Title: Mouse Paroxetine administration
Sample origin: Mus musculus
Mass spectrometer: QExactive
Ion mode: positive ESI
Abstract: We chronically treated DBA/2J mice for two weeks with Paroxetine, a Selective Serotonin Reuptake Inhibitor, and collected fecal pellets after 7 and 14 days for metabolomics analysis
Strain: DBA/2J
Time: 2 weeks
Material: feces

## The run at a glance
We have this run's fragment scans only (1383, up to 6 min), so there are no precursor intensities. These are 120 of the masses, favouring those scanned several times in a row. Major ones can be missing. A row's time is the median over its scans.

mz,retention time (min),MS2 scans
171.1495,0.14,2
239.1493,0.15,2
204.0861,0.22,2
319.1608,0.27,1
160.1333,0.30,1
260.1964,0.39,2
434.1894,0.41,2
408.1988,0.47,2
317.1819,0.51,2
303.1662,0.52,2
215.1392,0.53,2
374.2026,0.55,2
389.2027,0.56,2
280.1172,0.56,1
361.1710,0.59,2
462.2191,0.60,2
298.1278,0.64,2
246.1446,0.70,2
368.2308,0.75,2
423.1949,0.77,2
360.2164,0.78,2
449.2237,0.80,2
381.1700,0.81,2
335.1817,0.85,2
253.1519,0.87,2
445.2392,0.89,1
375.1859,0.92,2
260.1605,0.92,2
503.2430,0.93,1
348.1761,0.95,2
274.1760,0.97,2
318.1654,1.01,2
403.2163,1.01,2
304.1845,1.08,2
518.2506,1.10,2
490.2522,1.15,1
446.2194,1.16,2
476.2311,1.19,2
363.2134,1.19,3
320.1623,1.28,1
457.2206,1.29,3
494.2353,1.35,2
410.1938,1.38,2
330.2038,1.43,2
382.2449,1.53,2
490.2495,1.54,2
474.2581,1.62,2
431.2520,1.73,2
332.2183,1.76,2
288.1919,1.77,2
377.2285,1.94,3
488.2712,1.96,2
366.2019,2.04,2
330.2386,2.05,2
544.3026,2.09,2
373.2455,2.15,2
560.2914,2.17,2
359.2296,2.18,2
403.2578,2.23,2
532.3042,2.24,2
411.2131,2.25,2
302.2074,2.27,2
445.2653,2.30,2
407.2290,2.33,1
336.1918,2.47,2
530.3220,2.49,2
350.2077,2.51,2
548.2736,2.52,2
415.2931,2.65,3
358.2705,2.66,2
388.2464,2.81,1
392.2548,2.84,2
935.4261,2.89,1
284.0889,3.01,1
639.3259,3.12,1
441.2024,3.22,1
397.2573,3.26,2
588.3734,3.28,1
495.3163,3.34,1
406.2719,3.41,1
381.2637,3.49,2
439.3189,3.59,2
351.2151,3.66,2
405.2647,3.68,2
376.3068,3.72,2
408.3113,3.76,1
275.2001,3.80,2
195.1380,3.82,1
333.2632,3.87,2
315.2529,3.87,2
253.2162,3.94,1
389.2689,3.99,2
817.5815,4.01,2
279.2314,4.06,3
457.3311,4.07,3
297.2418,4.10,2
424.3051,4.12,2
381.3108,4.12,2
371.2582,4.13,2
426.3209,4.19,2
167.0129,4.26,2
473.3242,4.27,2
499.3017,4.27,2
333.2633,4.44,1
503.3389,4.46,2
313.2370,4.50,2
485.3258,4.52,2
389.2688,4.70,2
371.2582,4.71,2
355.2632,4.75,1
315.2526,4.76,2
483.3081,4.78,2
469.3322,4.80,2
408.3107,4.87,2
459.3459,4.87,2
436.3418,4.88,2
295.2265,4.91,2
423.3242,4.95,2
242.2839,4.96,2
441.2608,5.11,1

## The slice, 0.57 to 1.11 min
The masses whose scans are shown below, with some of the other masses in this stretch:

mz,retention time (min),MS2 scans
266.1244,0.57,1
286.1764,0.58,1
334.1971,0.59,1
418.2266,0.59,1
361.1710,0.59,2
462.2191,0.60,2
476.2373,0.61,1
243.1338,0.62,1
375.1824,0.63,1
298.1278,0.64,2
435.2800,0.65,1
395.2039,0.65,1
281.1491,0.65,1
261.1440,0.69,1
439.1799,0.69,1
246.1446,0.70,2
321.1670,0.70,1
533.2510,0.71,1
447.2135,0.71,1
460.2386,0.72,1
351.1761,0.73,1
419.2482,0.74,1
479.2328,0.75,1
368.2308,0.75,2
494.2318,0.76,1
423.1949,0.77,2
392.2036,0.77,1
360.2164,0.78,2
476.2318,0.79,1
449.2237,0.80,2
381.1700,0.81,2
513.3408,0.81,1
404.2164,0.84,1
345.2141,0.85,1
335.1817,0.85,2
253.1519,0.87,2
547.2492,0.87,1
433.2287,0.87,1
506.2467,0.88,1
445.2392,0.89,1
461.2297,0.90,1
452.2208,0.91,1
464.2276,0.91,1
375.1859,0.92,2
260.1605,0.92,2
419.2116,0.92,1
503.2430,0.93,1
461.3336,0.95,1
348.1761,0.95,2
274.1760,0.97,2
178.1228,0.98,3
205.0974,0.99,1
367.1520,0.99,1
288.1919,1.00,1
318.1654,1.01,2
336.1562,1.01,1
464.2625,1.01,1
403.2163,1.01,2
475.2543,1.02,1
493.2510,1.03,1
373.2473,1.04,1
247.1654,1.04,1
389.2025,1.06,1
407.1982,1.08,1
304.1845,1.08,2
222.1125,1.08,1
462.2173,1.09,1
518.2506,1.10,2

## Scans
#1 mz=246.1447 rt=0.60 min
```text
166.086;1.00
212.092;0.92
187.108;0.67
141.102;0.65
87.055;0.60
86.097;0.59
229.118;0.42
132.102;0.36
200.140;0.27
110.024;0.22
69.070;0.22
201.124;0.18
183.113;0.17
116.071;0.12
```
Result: Ion C10H20N3O4+, likely [M+H]+ of C10H19N3O4; structure open. Likely class: Carboxylic acids and derivatives.
Chance of each structure for C10H19N3O4 [M+H]+: Asparaginyl-Isoleucine, CCC(C)C(NC(=O)C(N)CC(N)=O)C(=O)O (0.18); Asn-Leu, CC(C)CC(NC(=O)C(N)CC(N)=O)C(=O)O (0.04); not listed (0.78)
Annotated peaks: 229.118 C10H17N2O4+; 201.124 C9H17N2O3+; 200.140 C9H18N3O2+; 187.108 C8H15N2O3+; 183.113 C9H15N2O2+; 166.086 C9H12NO2+; 141.102 C7H13N2O+; 132.102 C6H14NO2+; 116.071 C5H10NO2+; 110.024 C5H4NO2+; 87.055 C3H7N2O+; 86.097 C5H12N+; 69.070 C5H9+

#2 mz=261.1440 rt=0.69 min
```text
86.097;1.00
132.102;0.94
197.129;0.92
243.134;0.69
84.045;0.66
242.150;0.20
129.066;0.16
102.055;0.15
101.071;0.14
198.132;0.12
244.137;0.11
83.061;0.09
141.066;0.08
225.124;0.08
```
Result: Ion C11H21N2O5+, likely [M+H]+ of C11H20N2O5; structure open. Likely class: Carboxylic acids and derivatives.
Chance of each structure for C11H20N2O5 [M+H]+: glutamylisoleucine, CCC(C)C(NC(=O)C(N)CCC(=O)O)C(=O)O (0.43); Glu-Leu, CC(C)CC(NC(=O)C(N)CCC(=O)O)C(=O)O (0.03); gamma-Glu-Ile, CCC(C)C(NC(=O)CCC(N)C(=O)O)C(=O)O (0.03); not listed (0.51)
Annotated peaks: 243.134 C11H19N2O4+; 225.124 C11H17N2O3+; 197.129 C10H17N2O2+; 141.066 C6H9N2O2+; 132.102 C6H14NO2+; 129.066 C5H9N2O2+; 102.055 C4H8NO2+; 101.071 C4H9N2O+; 86.097 C5H12N+; 84.045 C4H6NO+; 83.061 C4H7N2+

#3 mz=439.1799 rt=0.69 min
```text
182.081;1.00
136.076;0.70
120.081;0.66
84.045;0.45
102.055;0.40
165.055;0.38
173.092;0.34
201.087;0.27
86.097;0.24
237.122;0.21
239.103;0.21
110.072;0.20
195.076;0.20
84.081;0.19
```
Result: Ion C19H27N4O8+, likely [M+H]+ of C19H26N4O8; structure open.
Annotated peaks: 239.103 C11H15N2O4+; 201.087 C8H13N2O4+; 195.076 C9H11N2O3+; 182.081 C9H12NO3+; 173.092 C7H13N2O3+; 165.055 C9H9O3+; 136.076 C8H10NO+; 110.072 C5H8N3+; 102.055 C4H8NO2+; 86.097 C5H12N+; 84.081 C5H10N+; 84.045 C4H6NO+

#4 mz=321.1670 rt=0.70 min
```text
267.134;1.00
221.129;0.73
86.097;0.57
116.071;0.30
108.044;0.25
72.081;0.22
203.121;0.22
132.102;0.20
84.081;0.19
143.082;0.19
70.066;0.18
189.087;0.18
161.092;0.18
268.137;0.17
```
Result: Ion C13H25N2O7+, likely [M+H]+ of C13H24N2O7; structure open.
Annotated peaks: 267.134 C13H19N2O4+; 221.129 C12H17N2O2+; 189.087 C7H13N2O4+; 161.092 C6H13N2O3+; 143.082 C6H11N2O2+; 132.102 C6H14NO2+; 116.071 C5H10NO2+; 108.044 C6H6NO+; 86.097 C5H12N+; 84.081 C5H10N+; 72.081 C4H10N+; 70.066 C4H8N+

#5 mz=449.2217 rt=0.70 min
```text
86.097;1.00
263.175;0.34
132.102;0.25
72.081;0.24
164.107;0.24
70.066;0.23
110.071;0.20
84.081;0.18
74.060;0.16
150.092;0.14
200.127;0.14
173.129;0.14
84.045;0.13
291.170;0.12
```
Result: Tentative composition C18H33N4O9+. A better scan would help confirm this.
Annotated peaks: 291.170 C16H23N2O3+; 263.175 C15H23N2O2+; 173.129 C8H17N2O2+; 164.107 C10H14NO+; 150.092 C9H12NO+; 132.102 C6H14NO2+; 110.071 C5H8N3+; 86.097 C5H12N+; 84.081 C5H10N+; 84.045 C4H6NO+; 74.060 C3H8NO+; 72.081 C4H10N+; 70.066 C4H8N+

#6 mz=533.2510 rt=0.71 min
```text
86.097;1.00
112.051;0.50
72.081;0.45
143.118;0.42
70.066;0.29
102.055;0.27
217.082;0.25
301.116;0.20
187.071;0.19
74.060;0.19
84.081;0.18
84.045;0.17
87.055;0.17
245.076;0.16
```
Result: Low-mass fragments fit 102.055 C4H8NO2+, 87.055 C3H7N2O+, 86.097 C5H12N+, 84.081 C5H10N+, 84.045 C4H6NO+, 74.060 C3H8NO+, 72.081 C4H10N+, 70.066 C4H8N+.

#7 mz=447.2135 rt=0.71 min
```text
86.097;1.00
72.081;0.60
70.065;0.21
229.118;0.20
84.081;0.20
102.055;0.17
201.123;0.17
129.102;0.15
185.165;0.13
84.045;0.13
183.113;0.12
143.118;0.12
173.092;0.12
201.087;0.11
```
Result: Formula candidates: C23H31N2O7+ 0.12. Low-mass fragments fit 102.055 C4H8NO2+, 86.097 C5H12N+, 84.081 C5H10N+, 84.045 C4H6NO+, 72.081 C4H10N+, 70.065 C4H8N+.

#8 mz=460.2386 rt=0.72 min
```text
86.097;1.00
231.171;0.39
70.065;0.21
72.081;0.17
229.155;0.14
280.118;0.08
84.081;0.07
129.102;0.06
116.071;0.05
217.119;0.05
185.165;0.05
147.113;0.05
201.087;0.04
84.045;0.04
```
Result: Tentative composition C19H34N5O8+.
Annotated peaks: 280.118 C14H18NO5+; 231.171 C11H23N2O3+; 229.155 C11H21N2O3+; 217.119 C9H17N2O4+; 201.087 C8H13N2O4+; 185.165 C10H21N2O+; 147.113 C6H15N2O2+; 116.071 C5H10NO2+; 86.097 C5H12N+; 84.081 C5H10N+; 84.045 C4H6NO+; 72.081 C4H10N+; 70.065 C4H8N+

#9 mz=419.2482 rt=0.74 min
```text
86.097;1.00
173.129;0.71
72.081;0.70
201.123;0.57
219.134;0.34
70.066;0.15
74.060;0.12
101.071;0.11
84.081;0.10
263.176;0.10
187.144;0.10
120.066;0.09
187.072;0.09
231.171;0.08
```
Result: Ion C18H35N4O7+, likely [M+H]+ of C18H34N4O7; structure open.
Annotated peaks: 263.176 C15H23N2O2+; 231.171 C11H23N2O3+; 219.134 C9H19N2O4+; 201.123 C9H17N2O3+; 187.144 C9H19N2O2+; 187.072 C7H11N2O4+; 173.129 C8H17N2O2+; 101.071 C4H9N2O+; 86.097 C5H12N+; 84.081 C5H10N+; 74.060 C3H8NO+; 72.081 C4H10N+; 70.066 C4H8N+

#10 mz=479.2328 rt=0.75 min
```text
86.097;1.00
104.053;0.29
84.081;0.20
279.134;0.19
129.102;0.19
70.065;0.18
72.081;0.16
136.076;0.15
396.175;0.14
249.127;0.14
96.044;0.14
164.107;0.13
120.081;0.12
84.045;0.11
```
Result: Low-mass fragments fit 86.097 C5H12N+, 84.081 C5H10N+, 84.045 C4H6NO+, 72.081 C4H10N+, 70.065 C4H8N+.

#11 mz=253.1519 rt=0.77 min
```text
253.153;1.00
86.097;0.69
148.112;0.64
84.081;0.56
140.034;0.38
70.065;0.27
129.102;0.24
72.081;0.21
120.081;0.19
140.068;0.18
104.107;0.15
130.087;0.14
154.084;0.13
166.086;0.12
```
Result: Ion C11H22N2NaO3+, likely [M+Na]+ of C11H22N2O3; structure open. Likely class: Carboxylic acids and derivatives.
Annotated peaks: 253.153 C11H22N2NaO3+ (precursor); 166.086 C9H12NO2+; 154.084 C6H13NNaO2+; 148.112 C10H14N+; 140.068 C5H11NNaO2+; 130.087 C6H12NO2+; 104.107 C5H14NO+; 86.097 C5H12N+; 84.081 C5H10N+; 72.081 C4H10N+; 70.065 C4H8N+

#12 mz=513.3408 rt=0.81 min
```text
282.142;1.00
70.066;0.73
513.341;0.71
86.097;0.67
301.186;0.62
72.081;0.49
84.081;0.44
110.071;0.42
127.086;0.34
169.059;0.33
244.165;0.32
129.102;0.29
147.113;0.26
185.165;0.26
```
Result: Ion C24H45N6O6+, likely [M+H]+ of C24H44N6O6; structure open. Likely class: Polypeptides.
Annotated peaks: 513.341 C24H45N6O6+ (precursor); 301.186 C13H25N4O4+; 282.142 C8H20N5O6+; 244.165 C11H22N3O3+; 185.165 C10H21N2O+; 147.113 C6H15N2O2+; 127.086 C6H11N2O+; 110.071 C5H8N3+; 86.097 C5H12N+; 84.081 C5H10N+; 72.081 C4H10N+; 70.066 C4H8N+

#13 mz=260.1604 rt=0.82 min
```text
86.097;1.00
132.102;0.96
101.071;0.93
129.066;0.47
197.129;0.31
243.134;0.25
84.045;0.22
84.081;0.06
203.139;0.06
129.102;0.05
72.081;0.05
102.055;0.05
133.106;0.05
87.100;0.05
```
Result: Ion C11H22N3O4+, likely [M+H]+ of C11H21N3O4; structure open.
Annotated peaks: 243.134 C11H19N2O4+; 203.139 C9H19N2O3+; 197.129 C10H17N2O2+; 132.102 C6H14NO2+; 129.066 C5H9N2O2+; 102.055 C4H8NO2+; 101.071 C4H9N2O+; 86.097 C5H12N+; 84.081 C5H10N+; 84.045 C4H6NO+; 72.081 C4H10N+

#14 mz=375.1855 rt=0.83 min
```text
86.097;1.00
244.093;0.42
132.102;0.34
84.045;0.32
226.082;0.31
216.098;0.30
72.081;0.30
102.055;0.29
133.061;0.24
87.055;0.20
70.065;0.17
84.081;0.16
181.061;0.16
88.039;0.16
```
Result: Ion C15H27N4O7+, likely [M+H]+ of C15H26N4O7; structure open.
Chance of each structure for C15H26N4O7 [M+H]+: Asn-Glu-Ile, CCC(C)C(NC(=O)C(CCC(=O)O)NC(=O)C(N)CC(N)=O)C(=O)O (0.09); Asn-Glu-Leu, CC(C)CC(NC(=O)C(CCC(=O)O)NC(=O)C(N)CC(N)=O)C(=O)O (0.06); not listed (0.85)
Annotated peaks: 244.093 C9H14N3O5+; 226.082 C9H12N3O4+; 216.098 C8H14N3O4+; 181.061 C8H9N2O3+; 133.061 C4H9N2O3+; 132.102 C6H14NO2+; 102.055 C4H8NO2+; 88.039 C3H6NO2+; 87.055 C3H7N2O+; 86.097 C5H12N+; 84.081 C5H10N+; 84.045 C4H6NO+; 72.081 C4H10N+; 70.065 C4H8N+

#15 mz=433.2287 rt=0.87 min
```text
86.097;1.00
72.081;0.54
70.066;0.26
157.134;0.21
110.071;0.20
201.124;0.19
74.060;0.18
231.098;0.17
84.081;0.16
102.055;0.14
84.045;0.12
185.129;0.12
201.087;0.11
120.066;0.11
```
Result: Ion C18H33N4O8+, likely [M+H]+ of C18H32N4O8; structure open.
Annotated peaks: 231.098 C9H15N2O5+; 201.124 C9H17N2O3+; 201.087 C8H13N2O4+; 185.129 C9H17N2O2+; 157.134 C8H17N2O+; 110.071 C5H8N3+; 102.055 C4H8NO2+; 86.097 C5H12N+; 84.081 C5H10N+; 84.045 C4H6NO+; 74.060 C3H8NO+; 72.081 C4H10N+; 70.066 C4H8N+

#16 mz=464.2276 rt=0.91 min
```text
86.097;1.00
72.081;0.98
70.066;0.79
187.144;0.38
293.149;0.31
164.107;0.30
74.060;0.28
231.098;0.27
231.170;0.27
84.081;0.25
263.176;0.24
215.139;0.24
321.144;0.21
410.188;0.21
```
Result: Low-mass fragments fit 86.097 C5H12N+, 84.081 C5H10N+, 74.060 C3H8NO+, 72.081 C4H10N+, 70.066 C4H8N+.

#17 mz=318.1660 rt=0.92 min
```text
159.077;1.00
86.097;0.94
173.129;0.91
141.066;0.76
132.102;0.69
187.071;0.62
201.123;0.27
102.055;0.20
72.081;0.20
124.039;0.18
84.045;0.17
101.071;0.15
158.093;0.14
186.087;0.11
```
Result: Ion C13H24N3O6+, likely [M+H]+ of C13H23N3O6; structure open.
Annotated peaks: 201.123 C9H17N2O3+; 187.071 C7H11N2O4+; 186.087 C7H12N3O3+; 173.129 C8H17N2O2+; 159.077 C6H11N2O3+; 158.093 C6H12N3O2+; 141.066 C6H9N2O2+; 132.102 C6H14NO2+; 124.039 C6H6NO2+; 102.055 C4H8NO2+; 101.071 C4H9N2O+; 86.097 C5H12N+; 84.045 C4H6NO+; 72.081 C4H10N+

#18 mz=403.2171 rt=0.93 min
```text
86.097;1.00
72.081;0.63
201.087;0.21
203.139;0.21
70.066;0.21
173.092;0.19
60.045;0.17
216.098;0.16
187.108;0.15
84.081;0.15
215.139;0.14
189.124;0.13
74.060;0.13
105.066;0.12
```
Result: Ion C17H31N4O7+, likely [M+H]+ of C17H30N4O7; structure open.
Annotated peaks: 216.098 C8H14N3O4+; 215.139 C10H19N2O3+; 203.139 C9H19N2O3+; 201.087 C8H13N2O4+; 189.124 C8H17N2O3+; 187.108 C8H15N2O3+; 173.092 C7H13N2O3+; 105.066 C3H9N2O2+; 86.097 C5H12N+; 84.081 C5H10N+; 74.060 C3H8NO+; 72.081 C4H10N+; 70.066 C4H8N+; 60.045 C2H6NO+

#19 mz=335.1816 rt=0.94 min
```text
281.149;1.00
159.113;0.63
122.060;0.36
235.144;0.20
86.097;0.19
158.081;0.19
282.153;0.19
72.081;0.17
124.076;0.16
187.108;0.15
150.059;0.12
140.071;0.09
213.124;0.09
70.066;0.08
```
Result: Ion C14H27N2O7+, likely [M+H]+ of C14H26N2O7; structure open.
Annotated peaks: 281.149 C14H21N2O4+; 235.144 C13H19N2O2+; 213.124 C10H17N2O3+; 187.108 C8H15N2O3+; 159.113 C7H15N2O2+; 158.081 C7H12NO3+; 140.071 C7H10NO2+; 124.076 C7H10NO+; 122.060 C7H8NO+; 86.097 C5H12N+; 72.081 C4H10N+; 70.066 C4H8N+

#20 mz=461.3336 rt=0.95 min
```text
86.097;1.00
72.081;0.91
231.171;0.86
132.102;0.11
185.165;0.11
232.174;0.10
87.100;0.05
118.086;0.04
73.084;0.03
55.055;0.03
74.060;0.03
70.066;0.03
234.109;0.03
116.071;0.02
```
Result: Elutes with scan 11, and together they fit one molecule, C11H22N2O3, as [M+Na]+ there and [2M+H]+ here. That would make the ion C22H45N4O6+.
Annotated peaks: 231.171 C11H23N2O3+; 185.165 C10H21N2O+; 132.102 C6H14NO2+; 86.097 C5H12N+; 72.081 C4H10N+

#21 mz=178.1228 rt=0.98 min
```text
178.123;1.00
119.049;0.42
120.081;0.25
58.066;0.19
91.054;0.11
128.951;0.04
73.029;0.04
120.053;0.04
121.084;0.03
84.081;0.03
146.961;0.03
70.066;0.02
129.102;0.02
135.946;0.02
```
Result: The ion is C11H16NO+.
Chance of each structure for C11H16NO [M]+: trimethyl(phenacyl)azanium, C[N+](C)(C)CC(=O)c1ccccc1 (0.42); not listed (0.58)
Annotated peaks: 178.123 C11H16NO+ (precursor); 119.049 C8H7O+; 91.054 C7H7+; 84.081 C5H10N+; 70.066 C4H8N+; 58.066 C3H8N+

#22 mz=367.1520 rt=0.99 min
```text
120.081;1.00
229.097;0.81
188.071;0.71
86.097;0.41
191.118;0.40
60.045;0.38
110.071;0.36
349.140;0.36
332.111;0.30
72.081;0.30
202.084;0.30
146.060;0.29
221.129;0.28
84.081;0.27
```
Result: Ion C17H23N2O7+, likely [M+H]+ of C17H22N2O7; structure open.
Chance of each structure for C17H22N2O7 [M+H]+: 1-beta-D-Glucopyranosyl-L-tryptophan, NC(Cc1cn(C2OC(CO)C(O)C(O)C2O)c2ccccc12)C(=O)O (0.09); Tryptophan 2-C-mannoside, NC(Cc1c(C2OC(CO)C(O)C(O)C2O)[nH]c2ccccc12)C(=O)O (0.06); not listed (0.85)
Annotated peaks: 349.140 C17H21N2O6+; 332.111 C17H18NO6+; 229.097 C13H13N2O2+; 221.129 C12H17N2O2+; 191.118 C11H15N2O+; 188.071 C11H10NO2+; 146.060 C9H8NO+; 86.097 C5H12N+; 84.081 C5H10N+; 72.081 C4H10N+; 60.045 C2H6NO+

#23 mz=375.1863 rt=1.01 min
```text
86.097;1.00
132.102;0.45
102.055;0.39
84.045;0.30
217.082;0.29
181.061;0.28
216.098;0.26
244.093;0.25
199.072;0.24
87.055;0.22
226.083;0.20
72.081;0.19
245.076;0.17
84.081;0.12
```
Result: Ion C15H27N4O7+, likely [M+H]+ of C15H26N4O7; structure open.
Chance of each structure for C15H26N4O7 [M+H]+: Asn-Glu-Ile, CCC(C)C(NC(=O)C(CCC(=O)O)NC(=O)C(N)CC(N)=O)C(=O)O (0.09); Asn-Glu-Leu, CC(C)CC(NC(=O)C(CCC(=O)O)NC(=O)C(N)CC(N)=O)C(=O)O (0.06); not listed (0.85)
Annotated peaks: 245.076 C9H13N2O6+; 244.093 C9H14N3O5+; 226.083 C9H12N3O4+; 217.082 C8H13N2O5+; 216.098 C8H14N3O4+; 199.072 C8H11N2O4+; 181.061 C8H9N2O3+; 132.102 C6H14NO2+; 102.055 C4H8NO2+; 87.055 C3H7N2O+; 86.097 C5H12N+; 84.081 C5H10N+; 84.045 C4H6NO+; 72.081 C4H10N+

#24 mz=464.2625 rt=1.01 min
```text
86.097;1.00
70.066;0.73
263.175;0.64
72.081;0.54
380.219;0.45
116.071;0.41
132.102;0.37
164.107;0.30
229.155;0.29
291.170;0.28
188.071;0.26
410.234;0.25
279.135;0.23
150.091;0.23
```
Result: Low-mass fragments fit 116.071 C5H10NO2+, 86.097 C5H12N+, 72.081 C4H10N+, 70.066 C4H8N+.

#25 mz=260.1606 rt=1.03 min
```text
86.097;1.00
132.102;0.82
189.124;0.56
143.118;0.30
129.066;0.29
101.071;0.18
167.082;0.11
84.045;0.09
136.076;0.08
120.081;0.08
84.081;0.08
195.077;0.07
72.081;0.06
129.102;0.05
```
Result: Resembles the [M+H]+ spectrum of Gly-Ile (CCC(C)C(NC(=O)CN)C(=O)O, m/z 189.1234); the precursor differs by +C3H5NO. (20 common, 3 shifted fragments) Ion C11H22N3O4+, neutral C11H21N3O4. The scaffold is a hypothesis.
Annotated peaks: 189.124 C8H17N2O3+; 143.118 C7H15N2O+; 132.102 C6H14NO2+; 86.097 C5H12N+; 84.081 C5H10N+; 84.045 C4H6NO+; 72.081 C4H10N+

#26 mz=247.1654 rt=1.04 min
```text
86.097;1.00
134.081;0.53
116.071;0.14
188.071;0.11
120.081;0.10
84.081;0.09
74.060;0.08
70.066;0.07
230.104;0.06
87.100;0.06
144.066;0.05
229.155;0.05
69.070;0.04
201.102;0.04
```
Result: Ion C11H23N2O4+, likely [M+H]+ of C11H22N2O4; structure open.
Annotated peaks: 229.155 C11H21N2O3+; 144.066 C6H10NO3+; 134.081 C5H12NO3+; 116.071 C5H10NO2+; 86.097 C5H12N+; 84.081 C5H10N+; 74.060 C3H8NO+; 70.066 C4H8N+

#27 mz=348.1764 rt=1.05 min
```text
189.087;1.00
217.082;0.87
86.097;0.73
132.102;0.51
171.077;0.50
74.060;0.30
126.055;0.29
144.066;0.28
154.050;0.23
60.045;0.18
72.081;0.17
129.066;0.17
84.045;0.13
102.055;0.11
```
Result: Ion C14H26N3O7+, likely [M+H]+ of C14H25N3O7; structure open.
Annotated peaks: 217.082 C8H13N2O5+; 189.087 C7H13N2O4+; 171.077 C7H11N2O3+; 154.050 C7H8NO3+; 144.066 C6H10NO3+; 132.102 C6H14NO2+; 129.066 C5H9N2O2+; 126.055 C6H8NO2+; 102.055 C4H8NO2+; 86.097 C5H12N+; 84.045 C4H6NO+; 74.060 C3H8NO+; 72.081 C4H10N+; 60.045 C2H6NO+

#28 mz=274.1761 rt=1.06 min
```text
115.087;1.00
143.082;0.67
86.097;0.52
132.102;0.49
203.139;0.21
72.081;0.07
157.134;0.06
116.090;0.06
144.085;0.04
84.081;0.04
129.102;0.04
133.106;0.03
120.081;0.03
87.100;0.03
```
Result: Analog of Ala-Ala-Ala (CC(N)C(=O)NC(C)C(=O)NC(C)C(=O)O); mass difference +42.0470, +C3H6. 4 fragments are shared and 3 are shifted. Likely C12H23N3O4, observed as [M+H]+. The scaffold is a hypothesis.
Annotated peaks: 203.139 C9H19N2O3+; 157.134 C8H17N2O+; 143.082 C6H11N2O2+; 132.102 C6H14NO2+; 115.087 C5H11N2O+

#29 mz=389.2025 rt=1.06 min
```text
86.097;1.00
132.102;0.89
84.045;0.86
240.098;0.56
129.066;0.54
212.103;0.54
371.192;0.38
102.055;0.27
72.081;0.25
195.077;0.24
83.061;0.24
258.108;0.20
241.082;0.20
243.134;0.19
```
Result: Ion C16H29N4O7+, likely [M+H]+ of C16H28N4O7; structure open.
Chance of each structure for C16H28N4O7 [M+H]+: Gln-Glu-Leu, CC(C)CC(NC(=O)C(CCC(=O)O)NC(=O)C(N)CCC(N)=O)C(=O)O (0.34); Gln-Glu-Ile, CCC(C)C(NC(=O)C(CCC(=O)O)NC(=O)C(N)CCC(N)=O)C(=O)O (0.09); Glu-Gln-Leu, CC(C)CC(NC(=O)C(CCC(N)=O)NC(=O)C(N)CCC(=O)O)C(=O)O (0.08); not listed (0.49)
Annotated peaks: 371.192 C16H27N4O6+; 258.108 C10H16N3O5+; 243.134 C11H19N2O4+; 241.082 C10H13N2O5+; 240.098 C10H14N3O4+; 212.103 C9H14N3O3+; 195.077 C9H11N2O3+; 132.102 C6H14NO2+; 129.066 C5H9N2O2+; 102.055 C4H8NO2+; 86.097 C5H12N+; 84.045 C4H6NO+; 83.061 C4H7N2+; 72.081 C4H10N+

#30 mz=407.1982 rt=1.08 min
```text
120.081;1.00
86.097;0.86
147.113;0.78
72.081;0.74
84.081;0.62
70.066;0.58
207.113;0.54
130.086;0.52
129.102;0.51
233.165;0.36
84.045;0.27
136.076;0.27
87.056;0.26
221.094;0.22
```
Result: Level 4: C21H28FN2O5+.
Annotated peaks: 221.094 C8H14FN2O4+; 147.113 C6H15N2O2+; 136.076 C8H10NO+; 130.086 C6H12NO2+; 87.056 C3H7N2O+; 86.097 C5H12N+; 84.081 C5H10N+; 84.045 C4H6NO+; 72.081 C4H10N+; 70.066 C4H8N+

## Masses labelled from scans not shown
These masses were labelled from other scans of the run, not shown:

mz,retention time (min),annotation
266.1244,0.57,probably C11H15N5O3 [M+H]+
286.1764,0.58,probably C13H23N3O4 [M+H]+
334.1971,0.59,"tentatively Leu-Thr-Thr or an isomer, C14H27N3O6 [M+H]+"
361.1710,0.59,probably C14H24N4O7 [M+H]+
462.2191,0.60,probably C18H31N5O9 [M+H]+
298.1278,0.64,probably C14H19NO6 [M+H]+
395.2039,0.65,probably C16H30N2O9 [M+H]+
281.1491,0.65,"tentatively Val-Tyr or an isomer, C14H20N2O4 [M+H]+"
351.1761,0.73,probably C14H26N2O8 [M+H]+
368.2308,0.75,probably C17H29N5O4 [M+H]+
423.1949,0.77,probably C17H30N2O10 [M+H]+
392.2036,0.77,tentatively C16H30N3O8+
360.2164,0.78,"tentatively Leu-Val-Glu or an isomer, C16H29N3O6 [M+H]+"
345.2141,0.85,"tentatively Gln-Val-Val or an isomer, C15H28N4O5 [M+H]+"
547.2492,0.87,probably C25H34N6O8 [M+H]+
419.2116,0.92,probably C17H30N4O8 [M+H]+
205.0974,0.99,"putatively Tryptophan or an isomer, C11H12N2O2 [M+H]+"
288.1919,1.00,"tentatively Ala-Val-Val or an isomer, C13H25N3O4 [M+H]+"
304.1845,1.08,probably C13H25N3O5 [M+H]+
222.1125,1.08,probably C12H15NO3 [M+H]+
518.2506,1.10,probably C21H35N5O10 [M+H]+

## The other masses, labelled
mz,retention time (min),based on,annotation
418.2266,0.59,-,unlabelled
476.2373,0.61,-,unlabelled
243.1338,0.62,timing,probably [M+H-H2O]+ of the molecule that gives 261.1440 (C11H20N2O5)
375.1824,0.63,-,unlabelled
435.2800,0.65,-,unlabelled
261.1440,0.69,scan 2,probably C11H20N2O5 [M+H]+
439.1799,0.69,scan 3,probably C19H26N4O8 [M+H]+
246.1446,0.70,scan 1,probably C10H19N3O4 [M+H]+
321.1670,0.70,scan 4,probably C13H24N2O7 [M+H]+
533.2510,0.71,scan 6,unlabelled
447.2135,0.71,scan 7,unlabelled
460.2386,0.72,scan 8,tentatively C19H34N5O8+
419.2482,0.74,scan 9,probably C18H34N4O7 [M+H]+
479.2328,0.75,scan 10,unlabelled
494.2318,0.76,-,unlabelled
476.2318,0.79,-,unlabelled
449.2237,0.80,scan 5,tentatively C18H33N4O9+
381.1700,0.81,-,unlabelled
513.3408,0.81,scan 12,probably C24H44N6O6 [M+H]+
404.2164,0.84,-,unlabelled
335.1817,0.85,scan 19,probably C14H26N2O7 [M+H]+
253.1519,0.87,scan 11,probably C11H22N2O3 [M+Na]+
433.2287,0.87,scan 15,probably C18H32N4O8 [M+H]+
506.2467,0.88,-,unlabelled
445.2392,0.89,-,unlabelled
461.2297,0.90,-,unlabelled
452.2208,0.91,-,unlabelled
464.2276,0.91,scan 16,unlabelled
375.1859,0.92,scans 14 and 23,probably C15H26N4O7 [M+H]+
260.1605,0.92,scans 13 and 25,probably C11H21N3O4 [M+H]+
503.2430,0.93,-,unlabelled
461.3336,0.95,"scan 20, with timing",probably [2M+H]+ of the molecule that gives 253.1519 (C11H22N2O3)
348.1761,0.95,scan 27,probably C14H25N3O7 [M+H]+
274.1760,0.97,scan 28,probably C12H23N3O4 [M+H]+
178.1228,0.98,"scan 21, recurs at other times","C11H16NO+ (perhaps background, or a peak's tail)"
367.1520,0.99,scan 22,probably C17H22N2O7 [M+H]+
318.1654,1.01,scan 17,probably C13H23N3O6 [M+H]+
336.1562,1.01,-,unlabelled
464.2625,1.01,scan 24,unlabelled
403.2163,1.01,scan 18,probably C17H30N4O7 [M+H]+
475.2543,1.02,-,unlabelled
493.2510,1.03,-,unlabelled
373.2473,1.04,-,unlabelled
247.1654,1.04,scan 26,probably C11H22N2O4 [M+H]+
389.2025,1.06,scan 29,probably C16H28N4O7 [M+H]+
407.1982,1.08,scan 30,C21H28FN2O5+
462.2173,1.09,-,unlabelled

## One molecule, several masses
- At 0.69 min, 2 masses probably come from one molecule, C11H20N2O5: 261.1440 [M+H]+ and 243.1338 [M+H-H2O]+.
- At 0.87 min, 2 masses probably come from one molecule, C11H22N2O3: 253.1519 [M+Na]+ and 461.3336 [2M+H]+.